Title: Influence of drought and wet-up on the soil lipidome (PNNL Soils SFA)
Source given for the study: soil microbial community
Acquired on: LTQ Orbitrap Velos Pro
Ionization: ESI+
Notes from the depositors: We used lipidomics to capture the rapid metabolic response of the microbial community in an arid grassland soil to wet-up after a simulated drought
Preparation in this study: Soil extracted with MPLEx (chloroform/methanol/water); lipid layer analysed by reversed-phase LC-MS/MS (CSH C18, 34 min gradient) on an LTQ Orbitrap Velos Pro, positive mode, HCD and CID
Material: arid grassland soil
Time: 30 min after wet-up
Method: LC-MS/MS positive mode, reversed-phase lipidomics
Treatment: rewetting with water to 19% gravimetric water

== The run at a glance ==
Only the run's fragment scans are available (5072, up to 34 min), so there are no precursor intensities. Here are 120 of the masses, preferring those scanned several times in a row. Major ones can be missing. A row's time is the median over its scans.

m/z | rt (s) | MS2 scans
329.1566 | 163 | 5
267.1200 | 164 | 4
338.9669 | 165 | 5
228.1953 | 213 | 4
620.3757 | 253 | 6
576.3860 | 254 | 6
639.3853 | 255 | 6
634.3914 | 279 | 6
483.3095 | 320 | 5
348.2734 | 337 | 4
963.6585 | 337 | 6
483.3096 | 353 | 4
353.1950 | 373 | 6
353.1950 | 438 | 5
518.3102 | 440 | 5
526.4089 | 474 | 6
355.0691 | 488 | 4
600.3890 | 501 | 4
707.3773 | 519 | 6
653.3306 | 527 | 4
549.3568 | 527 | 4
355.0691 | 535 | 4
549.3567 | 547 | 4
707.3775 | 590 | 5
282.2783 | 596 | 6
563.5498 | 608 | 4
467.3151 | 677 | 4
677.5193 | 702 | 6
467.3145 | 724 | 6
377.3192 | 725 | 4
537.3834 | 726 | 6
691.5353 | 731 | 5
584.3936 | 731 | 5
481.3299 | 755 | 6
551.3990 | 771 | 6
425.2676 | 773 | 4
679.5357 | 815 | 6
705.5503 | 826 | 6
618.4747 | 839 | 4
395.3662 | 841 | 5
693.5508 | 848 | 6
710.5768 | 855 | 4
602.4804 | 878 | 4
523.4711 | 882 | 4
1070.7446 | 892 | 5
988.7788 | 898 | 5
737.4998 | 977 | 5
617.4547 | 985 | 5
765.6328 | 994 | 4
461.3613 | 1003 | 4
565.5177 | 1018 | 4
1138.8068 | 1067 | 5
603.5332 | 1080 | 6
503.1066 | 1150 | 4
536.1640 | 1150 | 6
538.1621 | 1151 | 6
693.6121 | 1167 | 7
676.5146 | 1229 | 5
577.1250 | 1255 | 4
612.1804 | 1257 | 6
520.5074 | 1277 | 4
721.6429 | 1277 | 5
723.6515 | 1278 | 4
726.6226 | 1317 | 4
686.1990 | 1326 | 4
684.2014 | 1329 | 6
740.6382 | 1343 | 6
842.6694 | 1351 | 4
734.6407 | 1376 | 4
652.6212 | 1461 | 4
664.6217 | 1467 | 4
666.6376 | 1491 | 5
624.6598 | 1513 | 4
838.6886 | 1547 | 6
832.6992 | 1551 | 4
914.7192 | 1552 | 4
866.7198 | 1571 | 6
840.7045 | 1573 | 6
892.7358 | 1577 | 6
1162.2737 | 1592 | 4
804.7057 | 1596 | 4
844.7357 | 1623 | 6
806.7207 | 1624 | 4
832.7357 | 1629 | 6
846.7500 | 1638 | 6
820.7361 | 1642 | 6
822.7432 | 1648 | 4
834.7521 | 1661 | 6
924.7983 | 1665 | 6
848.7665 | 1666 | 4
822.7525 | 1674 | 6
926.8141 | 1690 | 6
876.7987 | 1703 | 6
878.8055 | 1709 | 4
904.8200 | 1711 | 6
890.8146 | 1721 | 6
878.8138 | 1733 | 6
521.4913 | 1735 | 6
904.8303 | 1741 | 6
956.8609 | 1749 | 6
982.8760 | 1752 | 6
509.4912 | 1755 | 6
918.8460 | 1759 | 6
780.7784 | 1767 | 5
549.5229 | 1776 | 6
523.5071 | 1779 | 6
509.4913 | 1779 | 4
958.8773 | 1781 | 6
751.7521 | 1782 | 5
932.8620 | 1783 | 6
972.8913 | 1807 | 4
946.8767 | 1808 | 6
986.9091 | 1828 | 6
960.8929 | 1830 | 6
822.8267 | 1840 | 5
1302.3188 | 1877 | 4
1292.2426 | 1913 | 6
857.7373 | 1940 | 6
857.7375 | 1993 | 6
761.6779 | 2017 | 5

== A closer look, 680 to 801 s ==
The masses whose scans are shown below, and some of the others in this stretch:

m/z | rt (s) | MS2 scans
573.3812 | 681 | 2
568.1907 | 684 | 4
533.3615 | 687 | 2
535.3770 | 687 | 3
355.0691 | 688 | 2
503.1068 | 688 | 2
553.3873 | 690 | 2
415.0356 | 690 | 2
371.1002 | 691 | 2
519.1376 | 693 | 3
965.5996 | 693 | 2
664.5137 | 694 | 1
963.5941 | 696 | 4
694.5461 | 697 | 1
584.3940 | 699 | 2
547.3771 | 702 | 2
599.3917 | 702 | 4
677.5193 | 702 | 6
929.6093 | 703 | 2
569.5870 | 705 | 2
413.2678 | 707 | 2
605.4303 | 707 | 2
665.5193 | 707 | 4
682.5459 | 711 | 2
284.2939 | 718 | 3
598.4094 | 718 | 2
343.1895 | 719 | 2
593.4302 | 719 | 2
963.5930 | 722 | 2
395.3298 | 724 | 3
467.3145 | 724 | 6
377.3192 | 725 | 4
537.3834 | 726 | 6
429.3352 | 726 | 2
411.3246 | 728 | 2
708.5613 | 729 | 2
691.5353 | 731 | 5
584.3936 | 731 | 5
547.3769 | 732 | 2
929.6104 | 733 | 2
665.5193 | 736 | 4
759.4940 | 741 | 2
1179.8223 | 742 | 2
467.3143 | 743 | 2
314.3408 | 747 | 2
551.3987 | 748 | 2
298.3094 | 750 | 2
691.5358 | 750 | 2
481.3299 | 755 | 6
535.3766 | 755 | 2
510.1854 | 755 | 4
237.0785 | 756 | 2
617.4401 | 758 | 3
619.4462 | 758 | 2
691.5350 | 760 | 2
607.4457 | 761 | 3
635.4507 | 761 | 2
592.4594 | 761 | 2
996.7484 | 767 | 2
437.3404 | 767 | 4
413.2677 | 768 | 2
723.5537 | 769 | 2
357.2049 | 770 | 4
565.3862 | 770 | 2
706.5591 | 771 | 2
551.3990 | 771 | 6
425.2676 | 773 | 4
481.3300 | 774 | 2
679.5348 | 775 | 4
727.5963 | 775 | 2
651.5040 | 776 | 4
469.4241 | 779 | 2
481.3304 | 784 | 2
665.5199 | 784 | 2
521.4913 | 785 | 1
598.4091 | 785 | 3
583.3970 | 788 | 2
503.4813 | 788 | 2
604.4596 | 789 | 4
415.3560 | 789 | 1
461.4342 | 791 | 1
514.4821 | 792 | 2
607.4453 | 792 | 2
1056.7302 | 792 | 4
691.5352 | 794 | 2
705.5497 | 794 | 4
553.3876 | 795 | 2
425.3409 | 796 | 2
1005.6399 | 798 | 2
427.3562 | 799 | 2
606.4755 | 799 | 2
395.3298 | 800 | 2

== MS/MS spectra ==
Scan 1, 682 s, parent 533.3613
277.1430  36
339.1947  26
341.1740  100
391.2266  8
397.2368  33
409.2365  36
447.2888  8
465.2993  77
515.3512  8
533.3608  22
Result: Ion formula probably C35H49O4+. Estimated probability 0.87.
Peak assignments: m/z 277.1430 C16H21O4+; m/z 339.1947 C22H27O3+; m/z 341.1740 C21H25O4+; m/z 391.2266 C26H31O3+; m/z 397.2368 C25H33O4+; m/z 409.2365 C26H33O4+; m/z 447.2888 C30H39O3+ loss of C5H10O; m/z 465.2993 C30H41O4+ loss of C5H8; m/z 515.3512 C35H47O3+ loss of H2O; m/z 533.3608 C35H49O4+ (precursor)

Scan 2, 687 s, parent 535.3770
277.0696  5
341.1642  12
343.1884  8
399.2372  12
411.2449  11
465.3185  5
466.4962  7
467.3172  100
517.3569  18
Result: Ion formula probably C35H51O4+. This scan alone may not settle the call.

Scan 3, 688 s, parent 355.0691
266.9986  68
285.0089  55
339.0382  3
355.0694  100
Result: Reads as siloxane background ion. Estimated probability 0.95.

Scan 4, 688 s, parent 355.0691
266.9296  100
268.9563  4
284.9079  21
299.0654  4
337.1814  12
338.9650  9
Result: Reads as siloxane background ion. This scan alone may not settle the call. Estimated probability 0.93.

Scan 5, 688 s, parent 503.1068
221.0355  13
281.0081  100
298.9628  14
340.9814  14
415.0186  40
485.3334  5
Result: Reads as siloxane background ion. This scan alone may not settle the call. Estimated probability 0.93.

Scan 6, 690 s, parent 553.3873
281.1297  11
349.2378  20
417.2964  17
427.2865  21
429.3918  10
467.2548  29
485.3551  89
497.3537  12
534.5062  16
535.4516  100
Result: The ion is C35H53O5+. This scan alone may not settle the call. Some main peaks are unassigned, so the spectrum may be mixed.

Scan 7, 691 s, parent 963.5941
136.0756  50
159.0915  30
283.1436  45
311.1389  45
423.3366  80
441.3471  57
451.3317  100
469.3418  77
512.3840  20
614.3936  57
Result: Fragments with one fitting formula: 159.0915 C10H11N2+, 136.0756 C8H10NO+. Possible markers: 159.0915 (tryptophan immonium), 136.0756 (tyrosine immonium).

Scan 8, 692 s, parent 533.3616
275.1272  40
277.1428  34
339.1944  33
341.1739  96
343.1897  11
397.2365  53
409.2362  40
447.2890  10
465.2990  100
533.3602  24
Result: Ion formula probably C35H49O4+. Estimated probability 0.87.
Peak assignments: m/z 275.1272 C16H19O4+; m/z 277.1428 C16H21O4+; m/z 339.1944 C22H27O3+; m/z 341.1739 C21H25O4+; m/z 343.1897 C21H27O4+; m/z 397.2365 C25H33O4+; m/z 409.2362 C26H33O4+; m/z 447.2890 C30H39O3+ loss of C5H10O; m/z 465.2990 C30H41O4+ loss of C5H8; m/z 533.3602 C35H49O4+ (precursor)

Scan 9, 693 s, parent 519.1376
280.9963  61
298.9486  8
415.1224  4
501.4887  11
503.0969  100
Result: Reads as siloxane background ion. This scan alone may not settle the call. Estimated probability 0.93.

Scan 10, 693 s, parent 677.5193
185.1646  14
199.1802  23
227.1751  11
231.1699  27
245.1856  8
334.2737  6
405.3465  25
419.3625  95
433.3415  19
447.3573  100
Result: Formula candidates: C36H74N2O7P+ 0.17; C38H69N4O6+ 0.12.

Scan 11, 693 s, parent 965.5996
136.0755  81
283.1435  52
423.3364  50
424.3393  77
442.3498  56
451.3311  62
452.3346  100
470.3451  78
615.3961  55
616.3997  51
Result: Fragments with one fitting formula: 136.0755 C8H10NO+. Possible markers: 136.0755 (tyrosine immonium).

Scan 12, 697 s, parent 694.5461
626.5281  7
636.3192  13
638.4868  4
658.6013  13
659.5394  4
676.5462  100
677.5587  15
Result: Reads as inorganic or metal-containing ion. Estimated probability 0.65.

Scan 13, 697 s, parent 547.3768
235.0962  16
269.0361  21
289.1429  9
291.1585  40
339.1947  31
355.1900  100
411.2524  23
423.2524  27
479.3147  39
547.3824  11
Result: Formula only (level 4): ion C36H51O4+; adduct uncertain.
Peak assignments: m/z 235.0962 C13H15O4+; m/z 289.1429 C17H21O4+; m/z 291.1585 C17H23O4+; m/z 339.1947 C22H27O3+; m/z 355.1900 C22H27O4+; m/z 411.2524 C26H35O4+; m/z 423.2524 C27H35O4+; m/z 479.3147 C31H43O4+ loss of C5H8; m/z 547.3824 C36H51O4+ (precursor)

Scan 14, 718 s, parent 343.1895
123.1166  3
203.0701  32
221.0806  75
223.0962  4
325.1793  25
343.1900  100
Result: The ion is C21H27O4+. May be an in-source fragment. Estimated probability 1.00.
Peak assignments: m/z 123.1166 C9H15+; m/z 203.0701 C12H11O3+; m/z 221.0806 C12H13O4+; m/z 223.0962 C12H15O4+; m/z 325.1793 C21H25O3+ loss of H2O; m/z 343.1900 C21H27O4+ (precursor)

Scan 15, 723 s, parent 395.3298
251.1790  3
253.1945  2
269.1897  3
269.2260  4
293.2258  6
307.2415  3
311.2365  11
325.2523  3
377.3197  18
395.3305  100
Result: The ion is C28H43O+. Estimated probability 1.00.
Peak assignments: m/z 251.1790 C19H23+; m/z 253.1945 C19H25+; m/z 269.1897 C19H25O+; m/z 269.2260 C20H29+; m/z 293.2258 C22H29+; m/z 307.2415 C23H31+ loss of C5H12O; m/z 311.2365 C22H31O+ loss of C6H12; m/z 325.2523 C23H33O+ loss of C5H10; m/z 377.3197 C28H41+ loss of H2O; m/z 395.3305 C28H43O+ (precursor)

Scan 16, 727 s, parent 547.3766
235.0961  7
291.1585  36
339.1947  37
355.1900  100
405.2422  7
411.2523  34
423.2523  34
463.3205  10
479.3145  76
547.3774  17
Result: Ion formula probably C36H51O4+. Another ion of the same compound would help confirm this. Estimated probability 0.67.
Peak assignments: m/z 235.0961 C13H15O4+; m/z 291.1585 C17H23O4+; m/z 339.1947 C22H27O3+; m/z 355.1900 C22H27O4+; m/z 405.2422 C27H33O3+; m/z 411.2523 C26H35O4+; m/z 423.2523 C27H35O4+; m/z 463.3205 C31H43O3+ loss of C5H8O; m/z 479.3145 C31H43O4+ loss of C5H8; m/z 547.3774 C36H51O4+ (precursor)

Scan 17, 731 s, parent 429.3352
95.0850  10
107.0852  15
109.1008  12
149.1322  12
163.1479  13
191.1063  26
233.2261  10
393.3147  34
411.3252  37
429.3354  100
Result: Ion C28H45O3+, likely [M+H]+ of C28H44O3; structure open. Estimated probability 0.73.
Possible structures for C28H44O3 [M+H]+ (probability): Ergosterol peroxide, CC(C)C(C)C=CC(C)C1CCC2C1(C)CCC1C23C=CC2(CC(O)CCC12C)OO3: 0.18; CC1=CCCC2(C)C(CCC2C(C)C=CC(C)C(C)C)C(=O)CC2OC(CC1)CC2=O: 0.07; CC(C)C(C)C=CC(C)C1CCC2C(=CC3OOCC4=C3CC(O)CC4)CCCC21C: 0.03; not listed: 0.72
Peak assignments: m/z 95.0850 C7H11+; m/z 107.0852 C8H11+; m/z 109.1008 C8H13+; m/z 149.1322 C11H17+; m/z 163.1479 C12H19+; m/z 191.1063 C12H15O2+; m/z 233.2261 C17H29+; m/z 393.3147 C28H41O+ loss of 2 H2O; m/z 411.3252 C28H43O2+ loss of H2O; m/z 429.3354 C28H45O3+ (precursor)

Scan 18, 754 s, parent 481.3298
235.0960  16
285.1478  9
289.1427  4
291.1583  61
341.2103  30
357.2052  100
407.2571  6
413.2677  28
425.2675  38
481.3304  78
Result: Ion formula probably C31H45O4+. Estimated probability 0.88.
Peak assignments: m/z 235.0960 C13H15O4+; m/z 285.1478 C18H21O3+; m/z 289.1427 C17H21O4+; m/z 291.1583 C17H23O4+; m/z 341.2103 C22H29O3+; m/z 357.2052 C22H29O4+; m/z 407.2571 C27H35O3+ loss of C4H10O; m/z 413.2677 C26H37O4+ loss of C5H8; m/z 425.2675 C27H37O4+ loss of C4H8; m/z 481.3304 C31H45O4+ (precursor)

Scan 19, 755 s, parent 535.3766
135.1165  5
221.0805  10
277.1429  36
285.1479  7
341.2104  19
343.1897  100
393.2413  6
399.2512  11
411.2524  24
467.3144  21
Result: Ion formula probably C35H51O4+. Estimated probability 0.76.
Peak assignments: m/z 135.1165 C10H15+; m/z 221.0805 C12H13O4+; m/z 277.1429 C16H21O4+; m/z 285.1479 C18H21O3+; m/z 341.2104 C22H29O3+; m/z 343.1897 C21H27O4+; m/z 393.2413 C26H33O3+; m/z 399.2512 C25H35O4+; m/z 411.2524 C26H35O4+; m/z 467.3144 C30H43O4+ loss of C5H8

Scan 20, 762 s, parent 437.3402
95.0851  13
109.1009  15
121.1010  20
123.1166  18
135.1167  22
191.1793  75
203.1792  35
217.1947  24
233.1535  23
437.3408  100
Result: The ion is C30H45O2+. Estimated probability 1.00.
Peak assignments: m/z 95.0851 C7H11+; m/z 109.1009 C8H13+; m/z 121.1010 C9H13+; m/z 123.1166 C9H15+; m/z 135.1167 C10H15+; m/z 191.1793 C14H23+; m/z 203.1792 C15H23+; m/z 217.1947 C16H25+; m/z 233.1535 C15H21O2+; m/z 437.3408 C30H45O2+ (precursor)

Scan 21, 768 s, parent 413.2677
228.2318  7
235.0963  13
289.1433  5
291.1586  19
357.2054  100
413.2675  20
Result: Ion formula probably C26H37O4+. Estimated probability 0.78.
Peak assignments: m/z 235.0963 C13H15O4+; m/z 289.1433 C17H21O4+; m/z 291.1586 C17H23O4+; m/z 357.2054 C22H29O4+ loss of C4H8; m/z 413.2675 C26H37O4+ (precursor)

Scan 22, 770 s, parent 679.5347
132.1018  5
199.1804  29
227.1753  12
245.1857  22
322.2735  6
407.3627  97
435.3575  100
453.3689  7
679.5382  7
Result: Ion formula probably C38H71N4O6+. Estimated probability 0.58.
Peak assignments: m/z 132.1018 C6H14NO2+; m/z 199.1804 C11H23N2O+; m/z 227.1753 C12H23N2O2+; m/z 245.1857 C12H25N2O3+; m/z 322.2735 C20H36NO2+; m/z 407.3627 C25H47N2O2+; m/z 435.3575 C26H47N2O3+; m/z 453.3689 C26H49N2O4+; m/z 679.5382 C38H71N4O6+ (precursor)

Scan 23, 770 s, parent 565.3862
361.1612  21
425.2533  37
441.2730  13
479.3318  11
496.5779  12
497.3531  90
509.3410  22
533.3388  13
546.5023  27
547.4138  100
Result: The ion is C36H53O5+. This scan alone may not settle the call. Some main peaks are unassigned, so the spectrum may be mixed.

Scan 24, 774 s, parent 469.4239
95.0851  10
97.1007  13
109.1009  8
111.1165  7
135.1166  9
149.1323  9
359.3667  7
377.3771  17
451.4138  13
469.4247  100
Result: A weak lead: MG 26:1, C29H56O4, [M+H]+. Estimated probability 0.61.
Peak assignments: m/z 95.0851 C7H11+; m/z 97.1007 C7H13+; m/z 109.1009 C8H13+; m/z 111.1165 C8H15+; m/z 135.1166 C10H15+; m/z 149.1323 C11H17+; m/z 359.3667 C26H47+; m/z 377.3771 C26H49O+ loss of C3H8O3; m/z 451.4138 C29H55O3+ loss of H2O; m/z 469.4247 C29H57O4+ (precursor)

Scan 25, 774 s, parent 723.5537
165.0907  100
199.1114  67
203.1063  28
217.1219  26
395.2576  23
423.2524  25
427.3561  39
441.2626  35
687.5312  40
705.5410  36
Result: Ion C46H75O6+, likely [M+H]+ of C46H74O6; structure open. Estimated probability 0.73.
Peak assignments: m/z 165.0907 C10H13O2+; m/z 199.1114 C14H15O+; m/z 203.1063 C13H15O2+; m/z 217.1219 C14H17O2+; m/z 395.2576 C26H35O3+; m/z 423.2524 C27H35O4+; m/z 427.3561 C29H47O2+; m/z 441.2626 C27H37O5+; m/z 687.5312 C46H71O4+ loss of 2 H2O; m/z 705.5410 C46H73O5+ loss of H2O

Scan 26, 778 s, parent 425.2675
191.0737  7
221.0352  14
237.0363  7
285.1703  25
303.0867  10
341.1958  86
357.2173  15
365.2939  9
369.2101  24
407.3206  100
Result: Ion formula probably C27H37O4+. This scan alone may not settle the call. Some main peaks are unassigned, so the spectrum may be mixed.

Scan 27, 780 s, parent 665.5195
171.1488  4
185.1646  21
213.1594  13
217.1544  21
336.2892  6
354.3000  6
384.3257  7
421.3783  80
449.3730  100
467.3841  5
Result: Ion formula probably C37H69N4O6+. Estimated probability 0.63.
Peak assignments: m/z 171.1488 C9H19N2O+; m/z 185.1646 C10H21N2O+; m/z 213.1594 C11H21N2O2+; m/z 217.1544 C10H21N2O3+; m/z 336.2892 C21H38NO2+; m/z 354.3000 C21H40NO3+; m/z 384.3257 C26H42NO+; m/z 421.3783 C26H49N2O2+; m/z 449.3730 C27H49N2O3+; m/z 467.3841 C27H51N2O4+

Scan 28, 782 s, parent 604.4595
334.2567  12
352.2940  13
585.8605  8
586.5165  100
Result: The ion is C33H66NO6S+. This scan alone may not settle the call. Some main peaks are unassigned, so the spectrum may be mixed.

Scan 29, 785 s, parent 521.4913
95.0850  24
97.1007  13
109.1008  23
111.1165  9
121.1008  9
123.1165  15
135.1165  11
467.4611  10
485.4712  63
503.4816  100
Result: A weak lead: FA 34:2;O, C34H64O3, [M+H]+. Estimated probability 0.59.
Peak assignments: m/z 95.0850 C7H11+; m/z 97.1007 C7H13+; m/z 109.1008 C8H13+; m/z 111.1165 C8H15+; m/z 121.1008 C9H13+; m/z 123.1165 C9H15+; m/z 135.1165 C10H15+; m/z 467.4611 C34H59+ loss of 3 H2O; m/z 485.4712 C34H61O+ loss of 2 H2O; m/z 503.4816 C34H63O2+ loss of H2O

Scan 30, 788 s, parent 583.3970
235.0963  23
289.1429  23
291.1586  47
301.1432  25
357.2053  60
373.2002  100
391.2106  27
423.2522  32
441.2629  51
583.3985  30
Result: Ion C36H55O6+, likely [M+H]+ of C36H54O6; structure open. Estimated probability 0.92.
Peak assignments: m/z 235.0963 C13H15O4+; m/z 289.1429 C17H21O4+; m/z 291.1586 C17H23O4+; m/z 301.1432 C18H21O4+; m/z 357.2053 C22H29O4+; m/z 373.2002 C22H29O5+; m/z 391.2106 C22H31O6+; m/z 423.2522 C27H35O4+; m/z 441.2629 C27H37O5+; m/z 583.3985 C36H55O6+ (precursor)

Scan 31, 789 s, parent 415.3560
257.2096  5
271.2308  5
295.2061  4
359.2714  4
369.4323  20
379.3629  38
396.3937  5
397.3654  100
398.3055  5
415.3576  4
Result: Ion formula probably C28H47O2+. This scan alone may not settle the call. Some main peaks are unassigned, so the spectrum may be mixed.

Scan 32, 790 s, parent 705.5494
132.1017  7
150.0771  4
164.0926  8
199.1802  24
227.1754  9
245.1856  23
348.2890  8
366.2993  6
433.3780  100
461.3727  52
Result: Fragments with one fitting formula: 164.0926 C7H10N5+, 132.1017 C6H14NO2+.

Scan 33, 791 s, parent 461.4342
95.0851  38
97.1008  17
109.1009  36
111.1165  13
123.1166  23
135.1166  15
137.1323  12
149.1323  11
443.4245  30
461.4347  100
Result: Ion formula probably C31H57O2+. Estimated probability 0.75.
Peak assignments: m/z 95.0851 C7H11+; m/z 97.1008 C7H13+; m/z 109.1009 C8H13+; m/z 111.1165 C8H15+; m/z 123.1166 C9H15+; m/z 135.1166 C10H15+; m/z 137.1323 C10H17+; m/z 149.1323 C11H17+; m/z 443.4245 C31H55O+ loss of H2O; m/z 461.4347 C31H57O2+ (precursor)

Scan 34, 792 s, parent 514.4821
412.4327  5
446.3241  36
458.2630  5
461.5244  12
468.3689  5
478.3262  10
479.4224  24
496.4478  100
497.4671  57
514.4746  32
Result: Ion formula probably C31H64NO4+. This scan alone may not settle the call.

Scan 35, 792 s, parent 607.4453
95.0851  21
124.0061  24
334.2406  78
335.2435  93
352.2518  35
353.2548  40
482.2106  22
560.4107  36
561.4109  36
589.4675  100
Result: Fragments with one fitting formula: 95.0851 C7H11+.

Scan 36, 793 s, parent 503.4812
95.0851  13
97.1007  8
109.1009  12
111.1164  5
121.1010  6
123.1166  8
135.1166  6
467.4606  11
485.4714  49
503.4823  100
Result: Elutes with scan 29, and the two masses fit one molecule, C34H64O3, as [M+H]+ there and [M+H-H2O]+ here. The ion is then C34H63O2+.
Peak assignments: m/z 95.0851 C7H11+; m/z 97.1007 C7H13+; m/z 109.1009 C8H13+; m/z 111.1164 C8H15+; m/z 121.1010 C9H13+; m/z 123.1166 C9H15+; m/z 135.1166 C10H15+; m/z 467.4606 C34H59+ loss of 2 H2O; m/z 485.4714 C34H61O+ loss of H2O; m/z 503.4823 C34H63O2+ (precursor)

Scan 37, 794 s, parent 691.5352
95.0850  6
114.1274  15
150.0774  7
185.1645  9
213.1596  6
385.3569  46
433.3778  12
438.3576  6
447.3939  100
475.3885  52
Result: Formula candidates: C39H71N4O6+ 0.28; C37H76N2O7P+ 0.26. Fragments with one fitting formula: 114.1274 C7H16N+, 95.0850 C7H11+.

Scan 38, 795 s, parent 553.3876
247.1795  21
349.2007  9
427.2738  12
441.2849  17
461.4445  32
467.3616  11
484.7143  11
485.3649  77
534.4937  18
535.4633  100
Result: The ion is C35H53O5+. This scan alone may not settle the call. Some main peaks are unassigned, so the spectrum may be mixed.

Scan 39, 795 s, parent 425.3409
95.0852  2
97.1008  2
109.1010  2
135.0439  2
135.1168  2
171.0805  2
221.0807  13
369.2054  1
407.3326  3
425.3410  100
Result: Ion C29H45O2+, likely [M+H]+ of C29H44O2; structure open.

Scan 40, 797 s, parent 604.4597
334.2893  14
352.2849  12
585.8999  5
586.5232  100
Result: The ion is C33H66NO6S+. This scan alone may not settle the call. Some main peaks are unassigned, so the spectrum may be mixed.

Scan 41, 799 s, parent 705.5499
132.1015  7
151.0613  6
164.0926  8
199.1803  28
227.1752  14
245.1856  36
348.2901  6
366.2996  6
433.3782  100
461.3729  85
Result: Fragments with one fitting formula: 164.0926 C7H10N5+, 132.1015 C6H14NO2+.

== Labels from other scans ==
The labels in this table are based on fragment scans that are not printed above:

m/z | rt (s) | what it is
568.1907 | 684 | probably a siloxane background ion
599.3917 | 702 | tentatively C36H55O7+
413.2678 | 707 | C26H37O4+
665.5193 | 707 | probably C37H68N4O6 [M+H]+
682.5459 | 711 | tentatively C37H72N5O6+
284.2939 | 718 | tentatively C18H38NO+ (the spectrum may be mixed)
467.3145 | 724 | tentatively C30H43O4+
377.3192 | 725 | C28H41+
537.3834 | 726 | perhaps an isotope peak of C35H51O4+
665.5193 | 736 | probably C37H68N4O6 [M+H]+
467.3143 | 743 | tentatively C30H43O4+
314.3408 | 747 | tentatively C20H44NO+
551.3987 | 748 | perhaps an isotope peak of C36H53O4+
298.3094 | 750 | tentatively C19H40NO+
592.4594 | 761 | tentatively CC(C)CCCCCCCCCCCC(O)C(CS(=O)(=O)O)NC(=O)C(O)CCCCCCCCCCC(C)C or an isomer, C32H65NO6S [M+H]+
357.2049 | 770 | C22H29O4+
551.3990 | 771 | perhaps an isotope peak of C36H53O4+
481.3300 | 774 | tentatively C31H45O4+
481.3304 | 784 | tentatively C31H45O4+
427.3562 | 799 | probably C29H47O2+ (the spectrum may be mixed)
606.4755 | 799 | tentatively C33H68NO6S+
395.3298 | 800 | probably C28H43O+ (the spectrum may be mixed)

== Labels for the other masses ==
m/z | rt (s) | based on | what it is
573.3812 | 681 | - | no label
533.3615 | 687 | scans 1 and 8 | tentatively C35H49O4+
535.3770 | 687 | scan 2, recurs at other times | tentatively C35H51O4+ (perhaps background, or a peak's tail)
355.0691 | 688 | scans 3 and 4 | probably a siloxane background ion
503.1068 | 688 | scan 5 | probably a siloxane background ion
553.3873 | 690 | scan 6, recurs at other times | probably C35H53O5+ (the spectrum may be mixed) (perhaps background, or a peak's tail)
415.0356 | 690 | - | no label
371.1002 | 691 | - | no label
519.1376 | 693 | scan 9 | probably a siloxane background ion
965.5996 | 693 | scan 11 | no label
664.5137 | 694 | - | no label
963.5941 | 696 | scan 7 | no label
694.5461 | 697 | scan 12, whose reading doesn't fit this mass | no label
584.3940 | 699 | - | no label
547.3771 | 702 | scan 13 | C36H51O4+
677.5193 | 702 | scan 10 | no label
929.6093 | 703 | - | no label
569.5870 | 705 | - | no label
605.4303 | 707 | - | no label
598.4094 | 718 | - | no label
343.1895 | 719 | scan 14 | C21H27O4+
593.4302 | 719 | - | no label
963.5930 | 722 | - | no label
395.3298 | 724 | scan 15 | C28H43O+
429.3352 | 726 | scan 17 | probably C28H44O3 [M+H]+
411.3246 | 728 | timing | probably [M+H-H2O]+ of the molecule that gives 429.3352 (C28H44O3)
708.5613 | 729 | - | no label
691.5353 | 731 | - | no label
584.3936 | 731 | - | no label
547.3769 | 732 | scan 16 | tentatively C36H51O4+
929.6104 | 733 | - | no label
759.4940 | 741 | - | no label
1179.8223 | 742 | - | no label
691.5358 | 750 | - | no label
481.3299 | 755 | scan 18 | tentatively C31H45O4+
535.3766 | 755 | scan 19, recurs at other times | tentatively C35H51O4+ (perhaps background, or a peak's tail)
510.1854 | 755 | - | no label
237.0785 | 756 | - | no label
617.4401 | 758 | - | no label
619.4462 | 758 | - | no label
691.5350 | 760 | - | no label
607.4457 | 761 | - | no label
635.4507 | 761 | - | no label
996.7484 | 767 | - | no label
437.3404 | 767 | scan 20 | C30H45O2+
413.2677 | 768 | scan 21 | tentatively C26H37O4+
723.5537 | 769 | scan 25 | probably C46H74O6 [M+H]+
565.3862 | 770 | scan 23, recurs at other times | probably C36H53O5+ (the spectrum may be mixed) (perhaps background, or a peak's tail)
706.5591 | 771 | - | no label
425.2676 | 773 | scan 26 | tentatively C27H37O4+ (the spectrum may be mixed)
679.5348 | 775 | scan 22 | tentatively C38H71N4O6+
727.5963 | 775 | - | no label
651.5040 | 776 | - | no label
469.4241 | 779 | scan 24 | tentatively MG 26:1, C29H56O4 [M+H]+
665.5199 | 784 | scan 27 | tentatively C37H69N4O6+
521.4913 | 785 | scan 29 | tentatively FA 34:2;O, C34H64O3 [M+H]+
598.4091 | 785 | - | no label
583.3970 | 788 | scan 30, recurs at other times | probably C36H54O6 [M+H]+ (perhaps background, or a peak's tail)
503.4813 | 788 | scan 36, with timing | probably [M+H-H2O]+ of the molecule that gives 521.4913 (tentatively FA 34:2;O)
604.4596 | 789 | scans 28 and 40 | probably C33H66NO6S+ (the spectrum may be mixed)
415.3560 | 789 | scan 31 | tentatively C28H47O2+ (the spectrum may be mixed)
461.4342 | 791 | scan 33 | tentatively C31H57O2+
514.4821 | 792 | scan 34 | tentatively C31H64NO4+
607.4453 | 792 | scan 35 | no label
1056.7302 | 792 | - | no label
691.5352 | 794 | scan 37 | no label
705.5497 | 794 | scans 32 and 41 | no label
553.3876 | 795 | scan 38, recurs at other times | probably C35H53O5+ (the spectrum may be mixed) (perhaps background, or a peak's tail)
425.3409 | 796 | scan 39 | probably C29H44O2 [M+H]+
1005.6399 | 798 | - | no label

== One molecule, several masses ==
- At 726 s, 2 masses probably come from one molecule, C28H44O3: 429.3352 [M+H]+ and 411.3246 [M+H-H2O]+.
- At 785 s, 2 masses probably come from one molecule, tentatively FA 34:2;O (C34H64O3): 521.4913 [M+H]+ and 503.4813 [M+H-H2O]+.